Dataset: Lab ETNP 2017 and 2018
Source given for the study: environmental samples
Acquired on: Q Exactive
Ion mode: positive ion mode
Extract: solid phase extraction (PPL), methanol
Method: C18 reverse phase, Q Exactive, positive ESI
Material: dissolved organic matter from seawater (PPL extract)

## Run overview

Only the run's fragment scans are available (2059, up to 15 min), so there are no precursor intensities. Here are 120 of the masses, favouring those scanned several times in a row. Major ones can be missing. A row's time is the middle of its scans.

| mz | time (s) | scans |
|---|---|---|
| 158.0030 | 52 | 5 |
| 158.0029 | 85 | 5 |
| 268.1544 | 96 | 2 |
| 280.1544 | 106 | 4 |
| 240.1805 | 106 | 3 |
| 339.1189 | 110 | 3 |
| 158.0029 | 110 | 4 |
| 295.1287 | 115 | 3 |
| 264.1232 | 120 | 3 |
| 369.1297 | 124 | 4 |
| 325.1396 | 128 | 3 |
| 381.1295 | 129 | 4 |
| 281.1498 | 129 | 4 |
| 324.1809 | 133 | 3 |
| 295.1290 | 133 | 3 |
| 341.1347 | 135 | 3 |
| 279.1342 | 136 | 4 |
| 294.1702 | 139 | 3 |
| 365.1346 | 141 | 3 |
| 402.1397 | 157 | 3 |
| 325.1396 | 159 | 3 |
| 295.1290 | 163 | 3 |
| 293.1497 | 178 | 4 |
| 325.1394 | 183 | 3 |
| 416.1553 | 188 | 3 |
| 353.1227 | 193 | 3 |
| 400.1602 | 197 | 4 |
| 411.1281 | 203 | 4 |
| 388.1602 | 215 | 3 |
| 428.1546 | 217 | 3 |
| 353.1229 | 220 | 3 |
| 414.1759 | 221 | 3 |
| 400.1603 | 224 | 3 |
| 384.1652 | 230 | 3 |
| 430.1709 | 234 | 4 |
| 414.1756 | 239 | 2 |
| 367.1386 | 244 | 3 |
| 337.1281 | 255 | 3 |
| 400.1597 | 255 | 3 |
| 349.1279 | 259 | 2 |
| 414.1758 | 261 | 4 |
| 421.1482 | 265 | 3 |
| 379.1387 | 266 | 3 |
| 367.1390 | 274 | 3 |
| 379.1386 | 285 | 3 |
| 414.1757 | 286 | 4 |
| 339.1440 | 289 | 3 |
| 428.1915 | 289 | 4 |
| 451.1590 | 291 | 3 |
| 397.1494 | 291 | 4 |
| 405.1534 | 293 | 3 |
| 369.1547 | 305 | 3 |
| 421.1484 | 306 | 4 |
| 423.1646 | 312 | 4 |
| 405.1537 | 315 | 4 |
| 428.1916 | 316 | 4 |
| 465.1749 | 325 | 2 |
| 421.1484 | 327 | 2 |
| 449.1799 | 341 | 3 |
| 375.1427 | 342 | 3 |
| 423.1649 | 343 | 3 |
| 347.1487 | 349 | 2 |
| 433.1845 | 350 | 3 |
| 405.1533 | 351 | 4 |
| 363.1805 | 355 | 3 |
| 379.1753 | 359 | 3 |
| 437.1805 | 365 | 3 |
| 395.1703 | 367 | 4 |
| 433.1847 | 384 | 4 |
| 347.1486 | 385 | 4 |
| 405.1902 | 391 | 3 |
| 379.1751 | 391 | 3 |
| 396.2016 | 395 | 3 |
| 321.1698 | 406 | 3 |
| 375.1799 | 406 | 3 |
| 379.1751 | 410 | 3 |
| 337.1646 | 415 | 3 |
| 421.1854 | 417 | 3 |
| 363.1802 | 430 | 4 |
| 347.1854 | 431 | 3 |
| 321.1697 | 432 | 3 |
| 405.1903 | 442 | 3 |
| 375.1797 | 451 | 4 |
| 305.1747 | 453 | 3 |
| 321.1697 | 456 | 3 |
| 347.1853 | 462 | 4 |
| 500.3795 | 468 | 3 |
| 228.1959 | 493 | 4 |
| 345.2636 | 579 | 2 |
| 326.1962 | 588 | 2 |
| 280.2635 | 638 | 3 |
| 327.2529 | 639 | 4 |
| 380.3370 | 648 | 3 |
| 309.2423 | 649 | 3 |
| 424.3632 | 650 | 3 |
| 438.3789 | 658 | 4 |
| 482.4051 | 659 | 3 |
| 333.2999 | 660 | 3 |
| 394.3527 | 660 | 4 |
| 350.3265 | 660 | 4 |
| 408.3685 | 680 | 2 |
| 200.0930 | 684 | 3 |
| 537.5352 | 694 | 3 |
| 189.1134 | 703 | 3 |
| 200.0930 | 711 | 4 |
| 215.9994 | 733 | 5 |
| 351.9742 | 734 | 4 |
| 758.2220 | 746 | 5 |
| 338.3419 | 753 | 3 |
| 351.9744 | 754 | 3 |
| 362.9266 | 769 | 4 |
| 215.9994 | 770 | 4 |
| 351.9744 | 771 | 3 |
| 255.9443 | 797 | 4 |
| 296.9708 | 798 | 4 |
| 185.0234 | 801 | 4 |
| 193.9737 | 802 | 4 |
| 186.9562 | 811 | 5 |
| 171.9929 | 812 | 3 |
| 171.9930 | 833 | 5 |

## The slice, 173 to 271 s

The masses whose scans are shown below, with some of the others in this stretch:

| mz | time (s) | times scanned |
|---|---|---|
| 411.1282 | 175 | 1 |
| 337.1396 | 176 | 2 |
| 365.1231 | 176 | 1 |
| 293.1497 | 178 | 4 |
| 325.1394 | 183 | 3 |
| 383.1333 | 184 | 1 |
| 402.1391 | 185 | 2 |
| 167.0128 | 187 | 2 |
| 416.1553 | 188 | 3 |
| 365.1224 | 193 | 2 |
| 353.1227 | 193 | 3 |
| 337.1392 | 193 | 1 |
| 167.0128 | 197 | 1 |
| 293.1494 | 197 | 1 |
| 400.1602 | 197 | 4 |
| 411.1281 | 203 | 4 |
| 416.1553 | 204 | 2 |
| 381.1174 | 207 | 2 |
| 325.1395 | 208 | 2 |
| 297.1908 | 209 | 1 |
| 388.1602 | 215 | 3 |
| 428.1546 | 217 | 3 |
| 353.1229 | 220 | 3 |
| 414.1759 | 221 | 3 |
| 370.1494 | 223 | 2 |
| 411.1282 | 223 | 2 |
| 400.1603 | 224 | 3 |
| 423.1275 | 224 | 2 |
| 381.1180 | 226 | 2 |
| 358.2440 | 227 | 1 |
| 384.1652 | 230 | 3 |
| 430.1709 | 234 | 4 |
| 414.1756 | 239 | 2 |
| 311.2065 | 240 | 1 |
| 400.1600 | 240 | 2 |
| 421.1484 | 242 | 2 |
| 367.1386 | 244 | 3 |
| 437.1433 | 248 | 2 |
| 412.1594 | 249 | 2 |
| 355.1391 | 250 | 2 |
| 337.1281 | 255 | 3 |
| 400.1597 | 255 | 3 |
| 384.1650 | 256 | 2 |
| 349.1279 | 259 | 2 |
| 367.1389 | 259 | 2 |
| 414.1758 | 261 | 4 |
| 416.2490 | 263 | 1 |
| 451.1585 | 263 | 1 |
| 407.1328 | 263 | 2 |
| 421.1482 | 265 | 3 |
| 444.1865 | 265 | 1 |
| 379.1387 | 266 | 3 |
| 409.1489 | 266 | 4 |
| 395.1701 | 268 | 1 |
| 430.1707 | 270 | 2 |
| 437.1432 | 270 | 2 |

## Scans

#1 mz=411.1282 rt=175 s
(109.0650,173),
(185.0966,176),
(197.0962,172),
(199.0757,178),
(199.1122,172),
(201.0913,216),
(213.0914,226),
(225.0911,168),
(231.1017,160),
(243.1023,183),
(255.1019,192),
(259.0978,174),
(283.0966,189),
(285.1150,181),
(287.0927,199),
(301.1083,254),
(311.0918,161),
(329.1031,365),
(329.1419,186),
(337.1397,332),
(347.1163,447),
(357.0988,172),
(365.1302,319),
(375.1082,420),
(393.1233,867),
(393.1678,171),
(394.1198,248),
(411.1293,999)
Neutral losses: 2 H2O to 375.1082. Ion C19H23O10+, likely [M+H]+ of C19H22O10; structure open.

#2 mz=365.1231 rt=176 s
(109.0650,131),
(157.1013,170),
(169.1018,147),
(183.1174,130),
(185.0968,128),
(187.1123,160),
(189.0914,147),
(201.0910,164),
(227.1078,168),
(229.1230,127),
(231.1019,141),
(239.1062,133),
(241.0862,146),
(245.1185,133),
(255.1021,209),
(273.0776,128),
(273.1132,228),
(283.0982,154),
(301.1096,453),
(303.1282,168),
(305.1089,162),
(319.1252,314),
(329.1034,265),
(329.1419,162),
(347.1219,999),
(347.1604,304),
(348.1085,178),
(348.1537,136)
Neutral losses: C6H8O6 to 189.0914. By mass alone: 157.1013 C12H13+, 109.0650 C7H9O+. Formula: undetermined. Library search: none.

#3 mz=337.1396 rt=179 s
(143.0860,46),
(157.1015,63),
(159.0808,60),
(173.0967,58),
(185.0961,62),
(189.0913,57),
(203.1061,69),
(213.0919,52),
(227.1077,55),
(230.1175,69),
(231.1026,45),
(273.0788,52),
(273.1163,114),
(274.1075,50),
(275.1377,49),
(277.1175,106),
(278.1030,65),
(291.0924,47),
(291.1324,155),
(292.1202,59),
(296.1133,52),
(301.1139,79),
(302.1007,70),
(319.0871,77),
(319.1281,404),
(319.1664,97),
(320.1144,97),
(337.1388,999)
Neutral losses: H2O to 319.1281, C2H4O2 to 277.1175. Tentative composition C16H21N2O6+.

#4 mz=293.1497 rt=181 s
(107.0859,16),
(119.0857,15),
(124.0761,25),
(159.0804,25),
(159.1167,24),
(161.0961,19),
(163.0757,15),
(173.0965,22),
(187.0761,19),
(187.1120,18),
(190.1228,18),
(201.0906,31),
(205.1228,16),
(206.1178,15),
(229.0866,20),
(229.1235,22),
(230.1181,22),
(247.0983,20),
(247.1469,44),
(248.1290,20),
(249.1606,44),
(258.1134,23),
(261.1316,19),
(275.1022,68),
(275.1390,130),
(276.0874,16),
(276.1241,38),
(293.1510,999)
Neutral losses: NH3 to 276.1241, H2O to 275.1390, H2O + NH3 to 258.1134, CO2 to 249.1606. Composition C15H21N2O4+; not identified further. A better scan would help confirm this.

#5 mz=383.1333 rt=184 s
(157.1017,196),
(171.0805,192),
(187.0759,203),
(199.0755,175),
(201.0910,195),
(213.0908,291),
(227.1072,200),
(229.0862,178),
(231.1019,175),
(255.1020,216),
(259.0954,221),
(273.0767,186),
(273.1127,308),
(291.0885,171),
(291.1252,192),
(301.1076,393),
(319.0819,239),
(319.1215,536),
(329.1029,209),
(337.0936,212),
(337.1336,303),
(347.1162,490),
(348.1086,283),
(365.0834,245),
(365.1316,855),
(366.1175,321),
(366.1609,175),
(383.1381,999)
Neutral losses: 3 H2O to 329.1029. By mass alone: 157.1017 C12H13+. Formula: undetermined. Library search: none.

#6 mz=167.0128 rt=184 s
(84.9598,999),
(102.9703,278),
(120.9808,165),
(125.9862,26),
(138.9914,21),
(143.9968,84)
Reads as inorganic or metal-containing ion.

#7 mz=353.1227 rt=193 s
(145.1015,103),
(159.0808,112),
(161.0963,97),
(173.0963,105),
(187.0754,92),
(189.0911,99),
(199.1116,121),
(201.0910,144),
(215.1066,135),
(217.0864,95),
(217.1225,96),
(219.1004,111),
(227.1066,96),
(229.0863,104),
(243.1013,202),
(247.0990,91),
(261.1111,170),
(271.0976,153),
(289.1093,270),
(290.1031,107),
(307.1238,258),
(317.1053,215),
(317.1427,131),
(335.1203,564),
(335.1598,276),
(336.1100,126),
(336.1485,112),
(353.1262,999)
By mass alone: 145.1015 C11H13+. Formula: undetermined. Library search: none.

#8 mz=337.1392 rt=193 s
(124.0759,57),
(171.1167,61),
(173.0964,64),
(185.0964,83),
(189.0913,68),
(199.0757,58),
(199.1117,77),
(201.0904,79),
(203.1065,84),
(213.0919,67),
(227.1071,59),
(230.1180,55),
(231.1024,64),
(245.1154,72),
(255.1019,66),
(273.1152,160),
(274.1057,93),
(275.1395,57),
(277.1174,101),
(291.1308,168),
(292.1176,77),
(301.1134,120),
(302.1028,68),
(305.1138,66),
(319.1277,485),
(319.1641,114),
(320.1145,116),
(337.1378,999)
Neutral losses: H2O to 319.1277, H2O + NH3 to 302.1028, CH3NO to 292.1176, C2H4O2 to 277.1174. Tentative composition C16H21N2O6+.

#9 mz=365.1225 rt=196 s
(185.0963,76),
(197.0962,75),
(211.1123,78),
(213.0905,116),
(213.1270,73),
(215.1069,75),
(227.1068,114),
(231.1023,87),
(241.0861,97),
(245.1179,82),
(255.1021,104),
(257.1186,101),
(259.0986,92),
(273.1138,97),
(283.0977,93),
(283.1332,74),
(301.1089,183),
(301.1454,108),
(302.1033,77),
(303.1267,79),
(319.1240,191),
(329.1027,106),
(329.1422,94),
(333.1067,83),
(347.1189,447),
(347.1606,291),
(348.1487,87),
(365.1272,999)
Neutral losses: 2 H2O to 329.1027. Formula: undetermined. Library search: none.

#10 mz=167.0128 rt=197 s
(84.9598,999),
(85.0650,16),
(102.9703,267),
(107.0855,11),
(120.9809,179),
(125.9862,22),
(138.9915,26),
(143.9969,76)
Reads as inorganic or metal-containing ion.

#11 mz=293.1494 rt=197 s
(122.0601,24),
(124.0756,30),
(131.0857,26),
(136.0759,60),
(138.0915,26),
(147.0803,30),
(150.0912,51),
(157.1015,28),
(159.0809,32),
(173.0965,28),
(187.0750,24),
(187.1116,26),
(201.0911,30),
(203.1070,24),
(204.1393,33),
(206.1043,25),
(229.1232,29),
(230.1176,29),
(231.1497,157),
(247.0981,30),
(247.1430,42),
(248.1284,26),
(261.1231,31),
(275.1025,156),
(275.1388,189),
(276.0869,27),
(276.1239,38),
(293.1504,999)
Neutral losses: NH3 to 276.1239, H2O to 275.1388, CH4O to 261.1231, CH2O2 to 247.1430. Composition C15H21N2O4+; not identified further. A better scan would help confirm this.
Possible structures for C15H20N2O4 [M+H]+ (probability): Epiderstatin, CC1CC(C)C(O)=NC1=CC(=O)CC1CC(=O)N=C(O)C1, p=6%; Bripiodionen, CC(C)C1OC(=C2C(=O)C(CC(N)=O)N=C2O)C=CC1C, p=5%; something else, p=89%

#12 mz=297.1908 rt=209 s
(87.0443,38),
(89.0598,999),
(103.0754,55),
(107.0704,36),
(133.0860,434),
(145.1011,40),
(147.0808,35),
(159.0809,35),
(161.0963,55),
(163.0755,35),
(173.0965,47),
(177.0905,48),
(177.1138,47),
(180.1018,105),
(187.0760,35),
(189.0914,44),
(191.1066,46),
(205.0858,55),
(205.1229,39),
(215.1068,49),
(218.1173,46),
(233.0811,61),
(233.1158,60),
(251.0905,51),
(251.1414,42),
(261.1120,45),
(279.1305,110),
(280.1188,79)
Ion C13H29O7+, likely [M+H]+ of C13H28O7; structure open.
Possible structures for C13H28O7 [M+H]+ (probability): hexaethylene glycol monomethyl ether, COCCOCCOCCOCCOCCOCCO, p=14%; something else, p=86%

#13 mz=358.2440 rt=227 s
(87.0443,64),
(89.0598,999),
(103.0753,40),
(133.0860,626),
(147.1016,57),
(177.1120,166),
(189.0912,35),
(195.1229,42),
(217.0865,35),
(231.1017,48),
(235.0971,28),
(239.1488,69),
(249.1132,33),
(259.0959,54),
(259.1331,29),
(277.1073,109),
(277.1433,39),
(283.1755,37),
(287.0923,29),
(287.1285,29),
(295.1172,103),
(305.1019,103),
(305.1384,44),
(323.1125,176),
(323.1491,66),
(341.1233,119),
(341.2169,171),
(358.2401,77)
Ion C15H36NO8+, likely [M+NH4]+ of C15H32O8; structure open. Class: Organooxygen compounds.
Possible structures for C15H32O8 [M+NH4]+ (probability): COCCOCCOCCOCCOCCOCCOCCO, p=8%; OCCCOCCOCCOCCOCCOCCOCCO, p=5%; something else, p=87%

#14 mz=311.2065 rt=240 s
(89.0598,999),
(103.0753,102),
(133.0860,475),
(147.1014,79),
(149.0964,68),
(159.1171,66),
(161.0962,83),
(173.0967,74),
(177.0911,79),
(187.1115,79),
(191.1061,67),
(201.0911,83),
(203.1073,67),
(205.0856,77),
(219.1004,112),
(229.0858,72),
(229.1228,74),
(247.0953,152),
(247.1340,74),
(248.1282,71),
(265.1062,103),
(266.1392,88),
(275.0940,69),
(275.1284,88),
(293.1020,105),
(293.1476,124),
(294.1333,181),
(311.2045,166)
Ion C14H31O7+, likely [M+H]+ of C14H30O7; structure open.
Possible structures for C14H30O7 [M+H]+ (probability): CCC(CO)(CO)COCCOCCOCCOCCO, p=22%; something else, p=78%

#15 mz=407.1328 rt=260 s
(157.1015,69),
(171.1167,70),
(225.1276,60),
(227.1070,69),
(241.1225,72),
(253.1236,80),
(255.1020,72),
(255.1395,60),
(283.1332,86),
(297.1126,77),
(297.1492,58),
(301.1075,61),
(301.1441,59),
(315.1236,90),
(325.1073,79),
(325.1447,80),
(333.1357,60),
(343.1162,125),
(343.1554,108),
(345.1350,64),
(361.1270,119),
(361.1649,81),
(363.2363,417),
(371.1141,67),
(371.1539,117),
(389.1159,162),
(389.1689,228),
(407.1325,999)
Neutral losses: CH2O2 to 361.1270, CH2O2 + H2O to 343.1162. Tentative composition C20H23O9+. A better scan would help confirm this.

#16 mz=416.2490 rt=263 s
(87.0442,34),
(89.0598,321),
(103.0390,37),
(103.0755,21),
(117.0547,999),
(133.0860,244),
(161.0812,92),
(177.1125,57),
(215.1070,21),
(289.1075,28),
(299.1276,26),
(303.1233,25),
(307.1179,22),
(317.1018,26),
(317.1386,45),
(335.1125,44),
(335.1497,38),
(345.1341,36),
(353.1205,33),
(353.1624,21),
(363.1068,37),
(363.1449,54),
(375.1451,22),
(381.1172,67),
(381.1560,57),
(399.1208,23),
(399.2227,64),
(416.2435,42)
Tentatively COC(=O)COCCOCCOCCOCCOCCOCCOCCO or a related isomer (C17H34O10, [M+NH4]+). Class: Carboxylic acids and derivatives.
Possible structures for C17H34O10 [M+NH4]+ (probability): COC(=O)COCCOCCOCCOCCOCCOCCOCCO, p=38%; something else, p=62%

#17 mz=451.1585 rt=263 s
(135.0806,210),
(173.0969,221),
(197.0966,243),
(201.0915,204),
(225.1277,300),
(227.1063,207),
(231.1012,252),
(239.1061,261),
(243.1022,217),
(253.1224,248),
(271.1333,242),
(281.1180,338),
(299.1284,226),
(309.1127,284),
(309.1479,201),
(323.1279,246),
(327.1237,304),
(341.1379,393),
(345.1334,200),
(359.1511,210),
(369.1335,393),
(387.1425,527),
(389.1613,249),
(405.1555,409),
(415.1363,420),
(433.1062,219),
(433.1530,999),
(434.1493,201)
Neutral losses: CH2O2 + H2O to 387.1425. By mass alone: 135.0806 C9H11O+. Formula: undetermined. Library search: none.

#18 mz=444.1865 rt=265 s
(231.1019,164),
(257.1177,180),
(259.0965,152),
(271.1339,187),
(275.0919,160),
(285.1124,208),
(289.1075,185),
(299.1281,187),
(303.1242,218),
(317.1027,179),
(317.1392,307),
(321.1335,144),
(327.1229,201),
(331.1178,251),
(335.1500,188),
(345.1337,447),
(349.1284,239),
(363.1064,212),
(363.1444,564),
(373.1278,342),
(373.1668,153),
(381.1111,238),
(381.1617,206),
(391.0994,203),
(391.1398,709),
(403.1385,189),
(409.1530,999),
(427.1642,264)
Ion C20H30NO10+, likely [M+NH4]+ of C20H26O10; structure open.

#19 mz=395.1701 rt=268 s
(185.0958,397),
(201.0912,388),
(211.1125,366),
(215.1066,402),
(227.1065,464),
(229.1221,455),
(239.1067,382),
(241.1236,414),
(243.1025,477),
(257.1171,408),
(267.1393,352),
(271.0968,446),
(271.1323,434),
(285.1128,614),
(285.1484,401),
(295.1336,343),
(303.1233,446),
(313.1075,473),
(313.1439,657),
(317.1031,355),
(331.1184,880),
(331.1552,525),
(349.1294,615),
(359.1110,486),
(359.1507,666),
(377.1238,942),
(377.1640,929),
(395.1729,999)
Neutral losses: C2H6O to 349.1294, CH2O2 + H2O to 331.1552, C6H12O6 to 215.1066. Ion C20H27O8+, likely [M+H]+ of C20H26O8; structure open.

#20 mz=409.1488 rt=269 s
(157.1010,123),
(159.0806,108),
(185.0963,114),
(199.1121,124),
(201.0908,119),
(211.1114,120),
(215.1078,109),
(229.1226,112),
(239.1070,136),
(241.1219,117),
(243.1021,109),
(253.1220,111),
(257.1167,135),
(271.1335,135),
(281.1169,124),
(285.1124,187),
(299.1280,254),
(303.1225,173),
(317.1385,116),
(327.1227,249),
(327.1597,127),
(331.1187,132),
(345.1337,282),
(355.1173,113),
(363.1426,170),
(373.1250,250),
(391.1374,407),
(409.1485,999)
Neutral losses: H2O to 391.1374, CH2O2 to 363.1426, 3 H2O to 355.1173, CH2O2 + H2O to 345.1337. Composition C20H25O9+; not identified further.

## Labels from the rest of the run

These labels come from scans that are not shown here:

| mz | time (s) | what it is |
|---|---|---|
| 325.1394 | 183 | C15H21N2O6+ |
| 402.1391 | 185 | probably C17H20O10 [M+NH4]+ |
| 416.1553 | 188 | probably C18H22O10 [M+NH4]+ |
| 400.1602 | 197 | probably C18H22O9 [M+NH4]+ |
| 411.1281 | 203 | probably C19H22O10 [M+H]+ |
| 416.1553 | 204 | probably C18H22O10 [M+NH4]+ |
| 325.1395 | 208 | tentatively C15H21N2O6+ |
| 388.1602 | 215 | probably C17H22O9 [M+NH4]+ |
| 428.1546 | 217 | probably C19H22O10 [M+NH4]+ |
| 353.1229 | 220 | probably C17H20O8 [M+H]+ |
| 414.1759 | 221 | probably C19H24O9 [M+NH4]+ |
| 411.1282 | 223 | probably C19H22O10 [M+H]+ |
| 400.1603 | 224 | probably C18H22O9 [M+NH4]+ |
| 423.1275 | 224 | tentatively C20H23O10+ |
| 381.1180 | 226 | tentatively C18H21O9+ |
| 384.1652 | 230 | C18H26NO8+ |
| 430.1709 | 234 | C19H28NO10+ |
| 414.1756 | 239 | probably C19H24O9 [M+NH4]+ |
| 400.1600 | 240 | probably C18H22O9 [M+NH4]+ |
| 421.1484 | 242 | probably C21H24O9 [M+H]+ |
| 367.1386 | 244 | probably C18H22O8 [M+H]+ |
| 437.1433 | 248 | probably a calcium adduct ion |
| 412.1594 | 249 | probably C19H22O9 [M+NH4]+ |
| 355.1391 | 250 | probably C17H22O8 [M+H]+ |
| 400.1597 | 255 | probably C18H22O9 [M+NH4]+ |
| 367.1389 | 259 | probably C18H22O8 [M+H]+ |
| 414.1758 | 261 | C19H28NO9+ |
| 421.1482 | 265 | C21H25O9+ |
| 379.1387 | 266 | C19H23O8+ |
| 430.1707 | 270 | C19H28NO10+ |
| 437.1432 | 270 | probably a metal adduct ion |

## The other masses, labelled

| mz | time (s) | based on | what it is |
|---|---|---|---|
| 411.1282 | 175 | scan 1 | probably C19H22O10 [M+H]+ |
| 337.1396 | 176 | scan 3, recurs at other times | tentatively C16H21N2O6+ (perhaps background, or a peak's tail) |
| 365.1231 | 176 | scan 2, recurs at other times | unknown (perhaps background, or a peak's tail) |
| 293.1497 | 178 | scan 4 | probably C15H21N2O4+ |
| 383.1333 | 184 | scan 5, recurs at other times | unknown (perhaps background, or a peak's tail) |
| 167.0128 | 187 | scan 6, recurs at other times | probably an inorganic or metal-containing ion (perhaps background, or a peak's tail) |
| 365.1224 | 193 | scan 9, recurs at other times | unknown (perhaps background, or a peak's tail) |
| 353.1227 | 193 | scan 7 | unknown |
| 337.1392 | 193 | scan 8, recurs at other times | tentatively C16H21N2O6+ (perhaps background, or a peak's tail) |
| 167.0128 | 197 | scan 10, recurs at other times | probably an inorganic or metal-containing ion (perhaps background, or a peak's tail) |
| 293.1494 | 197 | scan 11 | probably C15H21N2O4+ |
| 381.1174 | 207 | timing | probably [M+H-H2O]+ of the molecule that gives 416.1553 (C18H22O10) |
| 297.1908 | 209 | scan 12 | probably C13H28O7 [M+H]+ |
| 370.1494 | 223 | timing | probably [M+NH4]+ of the molecule that gives 353.1229 (C17H20O8) |
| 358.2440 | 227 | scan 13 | probably C15H32O8 [M+NH4]+ |
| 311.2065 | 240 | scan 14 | probably C14H30O7 [M+H]+ |
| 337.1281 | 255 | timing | probably [M+H-H2O]+ of the molecule that gives 355.1391 (C17H22O8) |
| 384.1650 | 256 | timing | probably [M+NH4]+ of the molecule that gives 367.1389 (C18H22O8) |
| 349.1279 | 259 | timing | probably [M+H-H2O]+ of the molecule that gives 367.1389 (C18H22O8) |
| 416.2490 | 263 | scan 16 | tentatively COC(=O)COCCOCCOCCOCCOCCOCCOCCO or an isomer, C17H34O10 [M+NH4]+, usually a lab contaminant |
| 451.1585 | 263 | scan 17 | unknown |
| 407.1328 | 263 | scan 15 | tentatively C20H23O9+ |
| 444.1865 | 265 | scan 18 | probably C20H26O10 [M+NH4]+ |
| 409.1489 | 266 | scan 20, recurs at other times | C20H25O9+ (perhaps background, or a peak's tail) |
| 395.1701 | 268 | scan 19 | probably C20H26O8 [M+H]+ |

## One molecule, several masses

- At 204 s, 2 masses probably come from one molecule, C18H22O10: 416.1553 [M+NH4]+ and 381.1174 [M+H-H2O]+.
- At 220 s, 2 masses probably come from one molecule, C17H20O8: 353.1229 [M+H]+ and 370.1494 [M+NH4]+.
- At 250 s, 2 masses probably come from one molecule, C17H22O8: 355.1391 [M+H]+ and 337.1281 [M+H-H2O]+.
- At 259 s, 3 masses probably come from one molecule, C18H22O8: 367.1389 [M+H]+, 384.1650 [M+NH4]+ and 349.1279 [M+H-H2O]+.